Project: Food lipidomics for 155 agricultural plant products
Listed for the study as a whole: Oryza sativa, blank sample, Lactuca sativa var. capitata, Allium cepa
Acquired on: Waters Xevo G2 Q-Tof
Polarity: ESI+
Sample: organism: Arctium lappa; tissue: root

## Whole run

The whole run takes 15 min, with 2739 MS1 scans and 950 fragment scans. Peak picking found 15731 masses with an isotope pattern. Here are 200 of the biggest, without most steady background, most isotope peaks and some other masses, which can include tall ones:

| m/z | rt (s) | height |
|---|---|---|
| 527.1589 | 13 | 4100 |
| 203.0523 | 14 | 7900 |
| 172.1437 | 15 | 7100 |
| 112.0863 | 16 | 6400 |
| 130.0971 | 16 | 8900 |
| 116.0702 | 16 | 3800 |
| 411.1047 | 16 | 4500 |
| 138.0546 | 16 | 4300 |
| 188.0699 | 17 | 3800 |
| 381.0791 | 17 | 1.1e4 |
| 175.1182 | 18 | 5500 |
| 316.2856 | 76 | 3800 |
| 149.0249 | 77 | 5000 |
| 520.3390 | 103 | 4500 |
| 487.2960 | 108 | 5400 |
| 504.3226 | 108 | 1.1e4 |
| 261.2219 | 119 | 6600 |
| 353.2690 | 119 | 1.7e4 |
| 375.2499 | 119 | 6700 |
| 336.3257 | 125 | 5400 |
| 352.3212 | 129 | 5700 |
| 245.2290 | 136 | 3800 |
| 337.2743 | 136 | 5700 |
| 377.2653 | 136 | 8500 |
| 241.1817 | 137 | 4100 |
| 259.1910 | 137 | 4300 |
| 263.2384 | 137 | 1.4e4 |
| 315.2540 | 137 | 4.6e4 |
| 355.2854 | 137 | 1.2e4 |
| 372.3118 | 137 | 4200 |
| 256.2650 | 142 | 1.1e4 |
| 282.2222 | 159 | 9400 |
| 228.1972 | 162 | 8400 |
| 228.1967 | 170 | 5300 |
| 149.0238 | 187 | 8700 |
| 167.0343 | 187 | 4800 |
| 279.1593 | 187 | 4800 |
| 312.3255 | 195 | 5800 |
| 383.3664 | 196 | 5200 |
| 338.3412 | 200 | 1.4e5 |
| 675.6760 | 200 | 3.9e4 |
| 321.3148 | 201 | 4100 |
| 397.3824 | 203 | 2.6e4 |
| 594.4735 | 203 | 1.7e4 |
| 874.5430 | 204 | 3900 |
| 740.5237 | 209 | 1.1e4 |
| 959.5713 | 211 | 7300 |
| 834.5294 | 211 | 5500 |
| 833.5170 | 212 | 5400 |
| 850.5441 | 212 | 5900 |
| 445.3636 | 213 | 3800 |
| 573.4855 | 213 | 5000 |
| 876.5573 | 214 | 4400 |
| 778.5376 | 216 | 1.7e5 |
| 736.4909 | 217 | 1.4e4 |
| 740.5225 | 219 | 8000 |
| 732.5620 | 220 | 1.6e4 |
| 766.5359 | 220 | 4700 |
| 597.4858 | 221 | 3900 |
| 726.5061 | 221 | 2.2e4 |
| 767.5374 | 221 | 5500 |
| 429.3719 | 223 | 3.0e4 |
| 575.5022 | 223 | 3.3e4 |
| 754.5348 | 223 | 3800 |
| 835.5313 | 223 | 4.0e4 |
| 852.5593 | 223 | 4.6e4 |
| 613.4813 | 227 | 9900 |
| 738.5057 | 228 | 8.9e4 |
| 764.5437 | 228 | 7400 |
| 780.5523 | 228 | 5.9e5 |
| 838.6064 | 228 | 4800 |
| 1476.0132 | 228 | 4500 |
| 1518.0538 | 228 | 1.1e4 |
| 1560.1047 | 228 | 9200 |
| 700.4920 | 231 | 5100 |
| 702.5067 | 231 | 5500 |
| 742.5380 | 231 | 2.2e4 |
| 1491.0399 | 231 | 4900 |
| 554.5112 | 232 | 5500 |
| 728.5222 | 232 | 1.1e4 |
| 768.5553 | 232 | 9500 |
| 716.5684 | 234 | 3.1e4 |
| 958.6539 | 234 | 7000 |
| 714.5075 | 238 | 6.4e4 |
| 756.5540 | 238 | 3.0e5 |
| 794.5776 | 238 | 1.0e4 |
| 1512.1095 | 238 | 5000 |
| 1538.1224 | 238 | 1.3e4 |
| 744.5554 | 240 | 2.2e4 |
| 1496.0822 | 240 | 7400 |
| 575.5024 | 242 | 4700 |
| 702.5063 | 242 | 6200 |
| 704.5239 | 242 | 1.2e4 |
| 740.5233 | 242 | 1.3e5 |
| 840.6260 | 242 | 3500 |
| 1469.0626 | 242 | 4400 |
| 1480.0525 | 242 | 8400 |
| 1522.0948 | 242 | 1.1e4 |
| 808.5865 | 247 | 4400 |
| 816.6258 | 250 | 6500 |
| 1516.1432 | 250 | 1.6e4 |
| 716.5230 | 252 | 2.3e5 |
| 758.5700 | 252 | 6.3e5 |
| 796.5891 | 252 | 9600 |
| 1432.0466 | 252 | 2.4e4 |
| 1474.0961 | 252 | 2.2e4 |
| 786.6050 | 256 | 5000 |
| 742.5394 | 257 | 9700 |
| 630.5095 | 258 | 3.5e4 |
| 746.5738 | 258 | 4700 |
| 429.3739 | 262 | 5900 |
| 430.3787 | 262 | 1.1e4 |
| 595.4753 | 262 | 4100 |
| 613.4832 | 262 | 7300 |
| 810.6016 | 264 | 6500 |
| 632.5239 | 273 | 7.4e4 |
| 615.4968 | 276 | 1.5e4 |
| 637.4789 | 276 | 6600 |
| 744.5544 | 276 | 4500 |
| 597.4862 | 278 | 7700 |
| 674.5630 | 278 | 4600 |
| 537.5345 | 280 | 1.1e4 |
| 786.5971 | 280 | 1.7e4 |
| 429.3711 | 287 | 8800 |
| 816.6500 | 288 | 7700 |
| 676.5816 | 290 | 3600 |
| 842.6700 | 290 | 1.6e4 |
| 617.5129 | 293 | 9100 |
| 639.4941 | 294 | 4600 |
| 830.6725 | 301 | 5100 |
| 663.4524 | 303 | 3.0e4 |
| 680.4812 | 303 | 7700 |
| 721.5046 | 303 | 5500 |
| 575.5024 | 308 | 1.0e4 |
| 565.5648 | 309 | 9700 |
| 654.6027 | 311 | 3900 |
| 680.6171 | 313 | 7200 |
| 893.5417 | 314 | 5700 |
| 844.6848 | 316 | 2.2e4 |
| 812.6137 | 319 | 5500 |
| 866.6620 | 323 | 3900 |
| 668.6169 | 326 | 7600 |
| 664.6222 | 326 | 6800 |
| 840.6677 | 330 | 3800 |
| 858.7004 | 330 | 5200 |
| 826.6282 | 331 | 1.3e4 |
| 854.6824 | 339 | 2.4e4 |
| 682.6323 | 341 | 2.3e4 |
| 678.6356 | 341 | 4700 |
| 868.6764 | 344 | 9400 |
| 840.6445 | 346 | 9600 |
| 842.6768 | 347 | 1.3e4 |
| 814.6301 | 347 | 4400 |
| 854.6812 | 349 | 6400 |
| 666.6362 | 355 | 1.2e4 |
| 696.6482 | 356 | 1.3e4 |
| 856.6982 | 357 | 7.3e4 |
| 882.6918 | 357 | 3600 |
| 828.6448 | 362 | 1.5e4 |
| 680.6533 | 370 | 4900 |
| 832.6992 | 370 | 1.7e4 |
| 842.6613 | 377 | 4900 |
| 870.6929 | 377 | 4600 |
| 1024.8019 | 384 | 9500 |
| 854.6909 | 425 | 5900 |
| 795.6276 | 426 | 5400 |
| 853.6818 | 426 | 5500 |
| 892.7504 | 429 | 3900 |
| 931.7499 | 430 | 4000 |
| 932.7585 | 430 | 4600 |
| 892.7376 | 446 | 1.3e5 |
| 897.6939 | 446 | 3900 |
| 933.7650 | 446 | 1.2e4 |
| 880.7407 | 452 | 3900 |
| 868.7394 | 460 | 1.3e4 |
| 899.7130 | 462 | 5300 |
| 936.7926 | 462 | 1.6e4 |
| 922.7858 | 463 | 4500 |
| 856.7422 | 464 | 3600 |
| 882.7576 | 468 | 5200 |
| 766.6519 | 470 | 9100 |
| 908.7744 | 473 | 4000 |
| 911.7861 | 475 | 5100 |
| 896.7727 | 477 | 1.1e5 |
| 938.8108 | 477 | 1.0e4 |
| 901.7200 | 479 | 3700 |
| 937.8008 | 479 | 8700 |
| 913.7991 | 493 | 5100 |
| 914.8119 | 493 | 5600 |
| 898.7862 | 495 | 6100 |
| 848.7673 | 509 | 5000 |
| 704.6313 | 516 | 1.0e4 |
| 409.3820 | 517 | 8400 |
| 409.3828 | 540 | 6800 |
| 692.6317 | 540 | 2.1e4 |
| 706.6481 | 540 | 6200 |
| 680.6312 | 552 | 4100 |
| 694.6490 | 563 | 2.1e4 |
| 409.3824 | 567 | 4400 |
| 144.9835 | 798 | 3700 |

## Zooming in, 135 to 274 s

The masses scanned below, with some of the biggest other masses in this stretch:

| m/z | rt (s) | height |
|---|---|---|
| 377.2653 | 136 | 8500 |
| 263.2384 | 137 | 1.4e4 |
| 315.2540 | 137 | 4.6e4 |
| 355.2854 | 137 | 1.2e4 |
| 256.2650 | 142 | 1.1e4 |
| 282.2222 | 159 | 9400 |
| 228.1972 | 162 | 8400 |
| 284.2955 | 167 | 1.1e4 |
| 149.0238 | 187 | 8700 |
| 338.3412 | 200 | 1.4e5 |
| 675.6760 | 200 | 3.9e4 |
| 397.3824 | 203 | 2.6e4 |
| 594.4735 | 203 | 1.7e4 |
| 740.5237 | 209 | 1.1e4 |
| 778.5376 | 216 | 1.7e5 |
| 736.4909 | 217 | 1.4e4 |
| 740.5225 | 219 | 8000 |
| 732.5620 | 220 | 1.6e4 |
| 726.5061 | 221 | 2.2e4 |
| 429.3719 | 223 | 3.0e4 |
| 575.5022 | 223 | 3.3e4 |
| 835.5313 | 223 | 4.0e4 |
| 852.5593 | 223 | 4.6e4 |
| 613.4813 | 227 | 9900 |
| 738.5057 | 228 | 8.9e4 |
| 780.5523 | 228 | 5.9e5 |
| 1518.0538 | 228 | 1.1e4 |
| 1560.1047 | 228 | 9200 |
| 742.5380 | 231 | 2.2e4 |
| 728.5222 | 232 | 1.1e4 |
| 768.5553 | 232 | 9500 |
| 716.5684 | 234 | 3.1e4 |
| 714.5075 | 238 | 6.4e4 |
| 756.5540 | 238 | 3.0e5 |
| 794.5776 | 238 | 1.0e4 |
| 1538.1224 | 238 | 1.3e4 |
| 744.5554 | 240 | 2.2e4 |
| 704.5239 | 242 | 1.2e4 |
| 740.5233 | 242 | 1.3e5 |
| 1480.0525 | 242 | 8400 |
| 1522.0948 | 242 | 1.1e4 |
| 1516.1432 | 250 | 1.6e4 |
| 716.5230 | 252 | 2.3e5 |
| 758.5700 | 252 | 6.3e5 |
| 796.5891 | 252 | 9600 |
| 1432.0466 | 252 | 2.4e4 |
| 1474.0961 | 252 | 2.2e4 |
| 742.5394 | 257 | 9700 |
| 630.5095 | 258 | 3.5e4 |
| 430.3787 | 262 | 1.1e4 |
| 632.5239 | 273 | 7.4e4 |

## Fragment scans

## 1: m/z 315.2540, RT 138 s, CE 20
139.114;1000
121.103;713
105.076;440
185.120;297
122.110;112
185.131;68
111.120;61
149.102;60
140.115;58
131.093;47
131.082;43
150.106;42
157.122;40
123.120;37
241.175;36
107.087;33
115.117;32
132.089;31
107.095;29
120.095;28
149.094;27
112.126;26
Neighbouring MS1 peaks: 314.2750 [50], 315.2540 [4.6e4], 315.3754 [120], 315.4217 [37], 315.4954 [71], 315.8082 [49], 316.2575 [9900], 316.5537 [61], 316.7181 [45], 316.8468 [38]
C18H35O4+; most likely C18H34O4 as [M+H]+. No structure assigned. Some main peaks are unassigned, so the spectrum may be mixed.

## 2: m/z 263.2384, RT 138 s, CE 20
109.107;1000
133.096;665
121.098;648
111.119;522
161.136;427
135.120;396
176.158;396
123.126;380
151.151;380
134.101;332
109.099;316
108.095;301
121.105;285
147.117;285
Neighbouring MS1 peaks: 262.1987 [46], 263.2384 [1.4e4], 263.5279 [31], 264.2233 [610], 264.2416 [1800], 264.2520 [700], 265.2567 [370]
Tentative composition C18H31O+. This scan alone may not settle the call. Some main peaks are unassigned, so the spectrum may be mixed.

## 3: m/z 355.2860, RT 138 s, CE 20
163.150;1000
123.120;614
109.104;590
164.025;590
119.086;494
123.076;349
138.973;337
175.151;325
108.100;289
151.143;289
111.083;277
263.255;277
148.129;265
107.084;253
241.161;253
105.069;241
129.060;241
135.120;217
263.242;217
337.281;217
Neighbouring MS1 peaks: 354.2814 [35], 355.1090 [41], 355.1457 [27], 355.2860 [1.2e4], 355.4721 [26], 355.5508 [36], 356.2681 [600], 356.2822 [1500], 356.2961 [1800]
Composition C21H39O4+; not identified further. This scan alone may not settle the call. Some main peaks are unassigned, so the spectrum may be mixed.

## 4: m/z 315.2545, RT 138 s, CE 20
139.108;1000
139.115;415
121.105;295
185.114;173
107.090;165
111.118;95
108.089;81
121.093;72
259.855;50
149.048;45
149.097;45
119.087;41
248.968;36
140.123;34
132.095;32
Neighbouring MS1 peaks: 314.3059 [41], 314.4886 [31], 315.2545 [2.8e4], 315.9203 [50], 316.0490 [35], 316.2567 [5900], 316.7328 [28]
Composition C18H35O4+; not identified further. Some main peaks are unassigned, so the spectrum may be mixed.

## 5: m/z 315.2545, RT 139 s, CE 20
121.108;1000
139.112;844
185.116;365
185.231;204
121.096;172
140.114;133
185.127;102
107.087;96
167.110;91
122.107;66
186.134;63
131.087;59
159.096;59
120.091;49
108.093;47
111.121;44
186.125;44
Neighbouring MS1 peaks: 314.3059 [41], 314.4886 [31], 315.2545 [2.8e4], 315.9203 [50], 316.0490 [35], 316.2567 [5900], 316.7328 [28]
Composition C18H35O4+; not identified further. Some main peaks are unassigned, so the spectrum may be mixed.

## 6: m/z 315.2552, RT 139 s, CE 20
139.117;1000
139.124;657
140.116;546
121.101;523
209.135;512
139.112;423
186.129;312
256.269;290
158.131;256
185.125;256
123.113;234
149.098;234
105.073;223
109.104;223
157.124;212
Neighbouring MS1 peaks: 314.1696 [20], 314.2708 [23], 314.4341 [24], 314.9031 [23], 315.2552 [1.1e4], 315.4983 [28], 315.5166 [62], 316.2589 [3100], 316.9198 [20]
Composition C18H35O4+; not identified further. This scan alone may not settle the call. Some main peaks are unassigned, so the spectrum may be mixed.

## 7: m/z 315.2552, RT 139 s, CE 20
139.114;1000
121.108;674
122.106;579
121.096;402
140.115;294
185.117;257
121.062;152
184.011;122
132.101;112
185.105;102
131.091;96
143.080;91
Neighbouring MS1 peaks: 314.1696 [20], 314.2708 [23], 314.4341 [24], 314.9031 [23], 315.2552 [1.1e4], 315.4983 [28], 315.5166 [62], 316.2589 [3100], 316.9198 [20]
Tentative composition C18H35O4+. This scan alone may not settle the call. Some main peaks are unassigned, so the spectrum may be mixed.

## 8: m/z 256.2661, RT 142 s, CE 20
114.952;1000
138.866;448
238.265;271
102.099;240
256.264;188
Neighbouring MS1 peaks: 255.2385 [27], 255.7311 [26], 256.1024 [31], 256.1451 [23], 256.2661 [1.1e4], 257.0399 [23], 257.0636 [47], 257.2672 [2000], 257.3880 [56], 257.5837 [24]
Tentative composition C16H34NO+. This scan alone may not settle the call. Some main peaks are unassigned, so the spectrum may be mixed.

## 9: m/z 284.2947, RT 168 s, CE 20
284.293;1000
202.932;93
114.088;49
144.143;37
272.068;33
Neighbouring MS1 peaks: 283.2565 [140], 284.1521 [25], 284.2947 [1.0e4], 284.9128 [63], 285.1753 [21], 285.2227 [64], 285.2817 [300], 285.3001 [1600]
Tentative composition C18H38NO+. This scan alone may not settle the call.

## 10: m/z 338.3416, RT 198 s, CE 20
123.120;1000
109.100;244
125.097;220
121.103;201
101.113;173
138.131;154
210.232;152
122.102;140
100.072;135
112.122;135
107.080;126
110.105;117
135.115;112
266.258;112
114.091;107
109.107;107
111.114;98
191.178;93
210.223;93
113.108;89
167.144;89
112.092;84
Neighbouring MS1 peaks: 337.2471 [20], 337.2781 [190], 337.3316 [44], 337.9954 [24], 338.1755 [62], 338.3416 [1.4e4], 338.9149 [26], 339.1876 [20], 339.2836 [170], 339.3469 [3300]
Composition C22H44NO+; not identified further. This scan alone may not settle the call. Some main peaks are unassigned, so the spectrum may be mixed.

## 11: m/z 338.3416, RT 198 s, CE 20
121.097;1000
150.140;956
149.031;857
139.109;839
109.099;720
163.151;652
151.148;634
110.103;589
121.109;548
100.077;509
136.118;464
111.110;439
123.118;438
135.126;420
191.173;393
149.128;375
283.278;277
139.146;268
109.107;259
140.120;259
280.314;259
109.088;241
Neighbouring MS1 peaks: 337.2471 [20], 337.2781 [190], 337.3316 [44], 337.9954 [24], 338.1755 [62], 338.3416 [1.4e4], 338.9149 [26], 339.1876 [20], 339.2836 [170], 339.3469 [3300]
Tentative composition C22H44NO+. This scan alone may not settle the call. Some main peaks are unassigned, so the spectrum may be mixed.

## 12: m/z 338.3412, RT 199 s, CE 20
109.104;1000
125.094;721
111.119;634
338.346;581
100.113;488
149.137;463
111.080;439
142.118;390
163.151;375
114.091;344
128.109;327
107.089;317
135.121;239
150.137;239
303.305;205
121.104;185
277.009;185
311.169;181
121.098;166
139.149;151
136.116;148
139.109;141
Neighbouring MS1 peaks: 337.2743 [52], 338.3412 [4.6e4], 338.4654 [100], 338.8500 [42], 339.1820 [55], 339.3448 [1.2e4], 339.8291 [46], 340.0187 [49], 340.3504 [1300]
Tentative composition C22H44NO+. Some main peaks are unassigned, so the spectrum may be mixed.

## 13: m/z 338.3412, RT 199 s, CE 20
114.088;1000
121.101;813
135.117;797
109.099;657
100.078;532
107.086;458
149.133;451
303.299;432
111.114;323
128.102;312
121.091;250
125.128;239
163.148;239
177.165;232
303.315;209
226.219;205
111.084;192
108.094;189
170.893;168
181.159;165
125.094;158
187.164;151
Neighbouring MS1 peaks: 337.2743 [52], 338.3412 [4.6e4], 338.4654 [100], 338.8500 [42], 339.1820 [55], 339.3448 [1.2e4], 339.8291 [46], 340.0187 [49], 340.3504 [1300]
Tentative composition C22H44NO+. Some main peaks are unassigned, so the spectrum may be mixed.

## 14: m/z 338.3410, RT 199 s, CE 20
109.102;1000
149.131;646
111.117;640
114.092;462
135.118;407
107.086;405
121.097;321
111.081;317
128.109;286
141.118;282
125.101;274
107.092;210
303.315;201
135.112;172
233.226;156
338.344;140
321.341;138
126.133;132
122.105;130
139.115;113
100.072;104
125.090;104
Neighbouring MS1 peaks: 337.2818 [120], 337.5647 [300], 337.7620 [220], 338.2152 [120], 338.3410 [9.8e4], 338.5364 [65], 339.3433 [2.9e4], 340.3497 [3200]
Tentative composition C22H44NO+.
Annotated peaks: m/z 107.086 C8H11+ | m/z 109.102 C8H13+ | m/z 111.081 C7H11O+ | m/z 111.117 C8H15+ | m/z 114.092 C6H12NO+ | m/z 128.109 C7H14NO+ | m/z 135.118 C10H15+ | m/z 149.131 C11H17+ | m/z 338.344 precursor

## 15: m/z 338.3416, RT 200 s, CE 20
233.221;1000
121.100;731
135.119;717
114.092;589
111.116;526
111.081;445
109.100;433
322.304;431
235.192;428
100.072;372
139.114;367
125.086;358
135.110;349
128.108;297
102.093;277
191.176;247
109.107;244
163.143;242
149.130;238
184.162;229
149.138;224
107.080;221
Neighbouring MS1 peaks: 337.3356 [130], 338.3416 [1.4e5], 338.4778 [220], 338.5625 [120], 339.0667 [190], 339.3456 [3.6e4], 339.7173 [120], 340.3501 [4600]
Tentative composition C22H44NO+. Some main peaks are unassigned, so the spectrum may be mixed.

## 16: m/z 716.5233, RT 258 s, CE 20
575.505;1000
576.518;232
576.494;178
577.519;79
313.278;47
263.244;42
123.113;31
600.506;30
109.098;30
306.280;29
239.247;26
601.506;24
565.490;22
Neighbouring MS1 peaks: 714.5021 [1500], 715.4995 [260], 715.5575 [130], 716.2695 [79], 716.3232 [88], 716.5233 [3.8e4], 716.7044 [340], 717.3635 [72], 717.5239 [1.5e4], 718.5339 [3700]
[M+H]+ of PE 34:2, C39H74NO8P (rule-based lipid annotation). Only the total of carbons and double bonds is known.
Annotated peaks: m/z 575.505 C37H67O4+

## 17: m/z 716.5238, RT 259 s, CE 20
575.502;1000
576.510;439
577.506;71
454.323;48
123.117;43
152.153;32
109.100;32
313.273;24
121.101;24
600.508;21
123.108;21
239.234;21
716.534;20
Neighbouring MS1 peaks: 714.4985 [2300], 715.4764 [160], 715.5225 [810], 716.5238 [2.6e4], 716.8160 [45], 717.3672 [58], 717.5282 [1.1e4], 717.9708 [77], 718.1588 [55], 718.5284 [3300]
Fragments are those of a phosphatidylethanolamine. Mass fits PE 34:2, C39H74NO8P, as [M+H]+. Sum composition; the individual chains are not resolved.
Annotated peaks: m/z 123.117 C9H15+ | m/z 575.502 C37H67O4+ | m/z 576.510 C33H71NO4P+

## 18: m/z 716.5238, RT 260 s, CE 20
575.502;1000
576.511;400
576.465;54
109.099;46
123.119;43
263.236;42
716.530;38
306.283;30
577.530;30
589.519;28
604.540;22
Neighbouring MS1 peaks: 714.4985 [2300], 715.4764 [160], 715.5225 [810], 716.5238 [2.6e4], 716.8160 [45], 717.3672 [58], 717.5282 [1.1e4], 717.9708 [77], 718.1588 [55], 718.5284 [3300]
[M+H]+ of PE 34:2, C39H74NO8P (rule-based lipid annotation). Only the total of carbons and double bonds is known.
Annotated peaks: m/z 263.236 C18H31O+ | m/z 575.502 C37H67O4+ | m/z 576.465 C35H62NO5+ | m/z 576.511 C33H71NO4P+ | m/z 716.530 precursor

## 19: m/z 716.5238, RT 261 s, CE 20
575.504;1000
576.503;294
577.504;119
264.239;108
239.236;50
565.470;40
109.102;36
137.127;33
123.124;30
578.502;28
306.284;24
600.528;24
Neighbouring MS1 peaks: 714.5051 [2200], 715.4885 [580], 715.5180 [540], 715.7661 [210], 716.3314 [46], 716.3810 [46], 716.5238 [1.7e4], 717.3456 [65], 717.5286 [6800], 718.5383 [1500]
[M+H]+ of PE 34:2, C39H74NO8P (rule-based lipid annotation).
Annotated peaks: m/z 239.236 C16H31O+ | m/z 575.504 C37H67O4+

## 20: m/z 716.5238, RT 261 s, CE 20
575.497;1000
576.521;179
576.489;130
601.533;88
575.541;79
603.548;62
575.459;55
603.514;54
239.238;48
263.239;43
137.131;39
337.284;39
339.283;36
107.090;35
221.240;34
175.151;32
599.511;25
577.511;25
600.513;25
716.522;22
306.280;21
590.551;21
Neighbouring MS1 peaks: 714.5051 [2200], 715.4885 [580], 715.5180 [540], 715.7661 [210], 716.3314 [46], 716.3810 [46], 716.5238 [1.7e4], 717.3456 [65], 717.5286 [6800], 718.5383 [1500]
Fragments are those of a phosphatidylethanolamine. Mass fits PE 34:2, C39H74NO8P, as [M+H]+. Sum composition; the individual chains are not resolved.
Annotated peaks: m/z 239.238 C16H31O+ | m/z 263.239 C18H31O+ | m/z 575.459 C36H64O3P+ | m/z 575.541 C38H71O3+ | m/z 601.533 C36H74O4P+ | m/z 716.522 precursor

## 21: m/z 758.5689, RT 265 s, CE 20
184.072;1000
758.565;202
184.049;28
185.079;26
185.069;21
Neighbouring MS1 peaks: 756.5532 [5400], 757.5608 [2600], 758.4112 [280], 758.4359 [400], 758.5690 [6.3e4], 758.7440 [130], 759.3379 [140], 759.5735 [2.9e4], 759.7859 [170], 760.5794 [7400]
phosphatidylcholine; PC 34:2; C42H80NO8P; [M+H]+.
Annotated peaks: m/z 184.072 C5H15NO4P+ | m/z 758.565 precursor

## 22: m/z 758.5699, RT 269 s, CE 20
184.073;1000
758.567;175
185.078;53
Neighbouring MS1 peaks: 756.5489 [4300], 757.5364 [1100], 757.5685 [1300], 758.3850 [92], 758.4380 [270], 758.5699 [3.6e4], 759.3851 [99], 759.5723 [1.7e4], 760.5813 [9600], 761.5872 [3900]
phosphatidylcholine; PC 34:2; C42H80NO8P; [M+H]+.
Annotated peaks: m/z 184.073 C5H15NO4P+ | m/z 758.567 precursor

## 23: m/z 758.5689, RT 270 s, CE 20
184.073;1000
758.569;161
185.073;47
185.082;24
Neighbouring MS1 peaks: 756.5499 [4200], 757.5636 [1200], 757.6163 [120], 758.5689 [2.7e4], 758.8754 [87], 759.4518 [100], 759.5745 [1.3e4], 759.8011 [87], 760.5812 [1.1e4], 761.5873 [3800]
Level 3: PC 34:2 | C42H80NO8P | [M+H]+.
Annotated peaks: m/z 184.073 C5H15NO4P+ | m/z 758.569 precursor

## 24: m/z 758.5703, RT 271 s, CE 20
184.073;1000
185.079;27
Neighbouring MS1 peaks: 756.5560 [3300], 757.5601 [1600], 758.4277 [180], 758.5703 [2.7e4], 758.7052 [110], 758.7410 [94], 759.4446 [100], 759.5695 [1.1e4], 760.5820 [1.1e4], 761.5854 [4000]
Lipid: PC 34:2 (C42H80NO8P, [M+H]+). Only the total of carbons and double bonds is known.
Annotated peaks: m/z 184.073 C5H15NO4P+

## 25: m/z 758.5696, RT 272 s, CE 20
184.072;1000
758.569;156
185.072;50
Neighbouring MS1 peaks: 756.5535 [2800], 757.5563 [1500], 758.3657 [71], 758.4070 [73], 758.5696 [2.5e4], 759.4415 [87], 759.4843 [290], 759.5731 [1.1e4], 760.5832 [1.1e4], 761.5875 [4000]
PC 34:2, C42H80NO8P, [M+H]+; phosphatidylcholine by its class-specific fragments.
Annotated peaks: m/z 184.072 C5H15NO4P+ | m/z 758.569 precursor

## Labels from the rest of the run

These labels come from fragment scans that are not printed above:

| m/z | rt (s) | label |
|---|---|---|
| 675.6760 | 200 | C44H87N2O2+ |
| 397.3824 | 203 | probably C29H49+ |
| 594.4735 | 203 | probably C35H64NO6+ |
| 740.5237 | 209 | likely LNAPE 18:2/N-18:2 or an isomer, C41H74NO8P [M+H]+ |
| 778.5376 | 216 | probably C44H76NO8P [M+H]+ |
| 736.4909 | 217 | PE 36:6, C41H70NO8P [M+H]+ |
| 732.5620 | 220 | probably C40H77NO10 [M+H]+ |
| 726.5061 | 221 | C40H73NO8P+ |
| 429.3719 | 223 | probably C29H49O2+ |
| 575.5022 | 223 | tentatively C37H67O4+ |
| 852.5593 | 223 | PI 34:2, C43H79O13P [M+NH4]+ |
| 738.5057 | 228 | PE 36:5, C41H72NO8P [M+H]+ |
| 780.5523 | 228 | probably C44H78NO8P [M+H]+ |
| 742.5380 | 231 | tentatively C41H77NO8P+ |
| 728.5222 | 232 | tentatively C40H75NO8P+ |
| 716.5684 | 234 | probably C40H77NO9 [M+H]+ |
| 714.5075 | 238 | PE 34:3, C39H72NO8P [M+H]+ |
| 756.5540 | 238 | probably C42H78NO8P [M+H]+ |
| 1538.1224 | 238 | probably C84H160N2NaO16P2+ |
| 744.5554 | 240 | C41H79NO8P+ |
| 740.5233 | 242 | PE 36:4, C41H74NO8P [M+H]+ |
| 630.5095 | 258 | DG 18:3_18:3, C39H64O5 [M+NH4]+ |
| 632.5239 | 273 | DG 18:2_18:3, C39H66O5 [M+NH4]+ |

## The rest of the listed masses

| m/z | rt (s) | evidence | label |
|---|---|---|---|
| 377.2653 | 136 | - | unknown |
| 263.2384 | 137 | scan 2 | tentatively C18H31O+ (the spectrum may be mixed) |
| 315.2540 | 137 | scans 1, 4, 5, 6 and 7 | probably C18H34O4 [M+H]+ (the spectrum may be mixed) |
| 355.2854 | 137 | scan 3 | probably C21H39O4+ (the spectrum may be mixed) |
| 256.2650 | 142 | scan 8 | tentatively C16H34NO+ (the spectrum may be mixed) |
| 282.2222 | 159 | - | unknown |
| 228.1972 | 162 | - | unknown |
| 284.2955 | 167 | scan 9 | tentatively C18H38NO+ |
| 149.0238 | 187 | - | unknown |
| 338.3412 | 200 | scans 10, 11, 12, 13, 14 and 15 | probably C22H44NO+ (the spectrum may be mixed) |
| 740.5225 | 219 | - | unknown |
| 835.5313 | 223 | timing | probably [M+H]+ of the molecule that gives 852.5593 (PI 34:2) |
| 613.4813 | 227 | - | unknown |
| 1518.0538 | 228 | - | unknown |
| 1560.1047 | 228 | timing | probably [2M+H]+ of the molecule that gives 780.5523 (C44H78NO8P) |
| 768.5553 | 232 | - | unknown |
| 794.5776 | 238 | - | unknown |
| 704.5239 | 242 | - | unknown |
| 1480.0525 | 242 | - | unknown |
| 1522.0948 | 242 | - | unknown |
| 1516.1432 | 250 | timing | probably [2M+H]+ of the molecule that gives 758.5700 (PC 34:2) |
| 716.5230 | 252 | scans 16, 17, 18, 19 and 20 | PE 34:2, C39H74NO8P [M+H]+ |
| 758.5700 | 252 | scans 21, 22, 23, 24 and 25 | PC 34:2, C42H80NO8P [M+H]+ |
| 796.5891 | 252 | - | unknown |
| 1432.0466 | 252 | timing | probably [2M+H]+ of the molecule that gives 716.5230 (PE 34:2) |
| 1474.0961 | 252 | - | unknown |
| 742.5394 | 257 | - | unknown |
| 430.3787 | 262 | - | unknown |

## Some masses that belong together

- At 223 s, 2 masses probably come from one molecule, PI 34:2 (C43H79O13P): 852.5593 [M+NH4]+ and 835.5313 [M+H]+.
- At 228 s, 2 masses probably come from one molecule, C44H78NO8P: 780.5523 [M+H]+ and 1560.1047 [2M+H]+.
- At 252 s, 2 masses probably come from one molecule, PC 34:2 (C42H80NO8P): 758.5700 [M+H]+ and 1516.1432 [2M+H]+.
- At 252 s, 2 masses probably come from one molecule, PE 34:2 (C39H74NO8P): 716.5230 [M+H]+ and 1432.0466 [2M+H]+.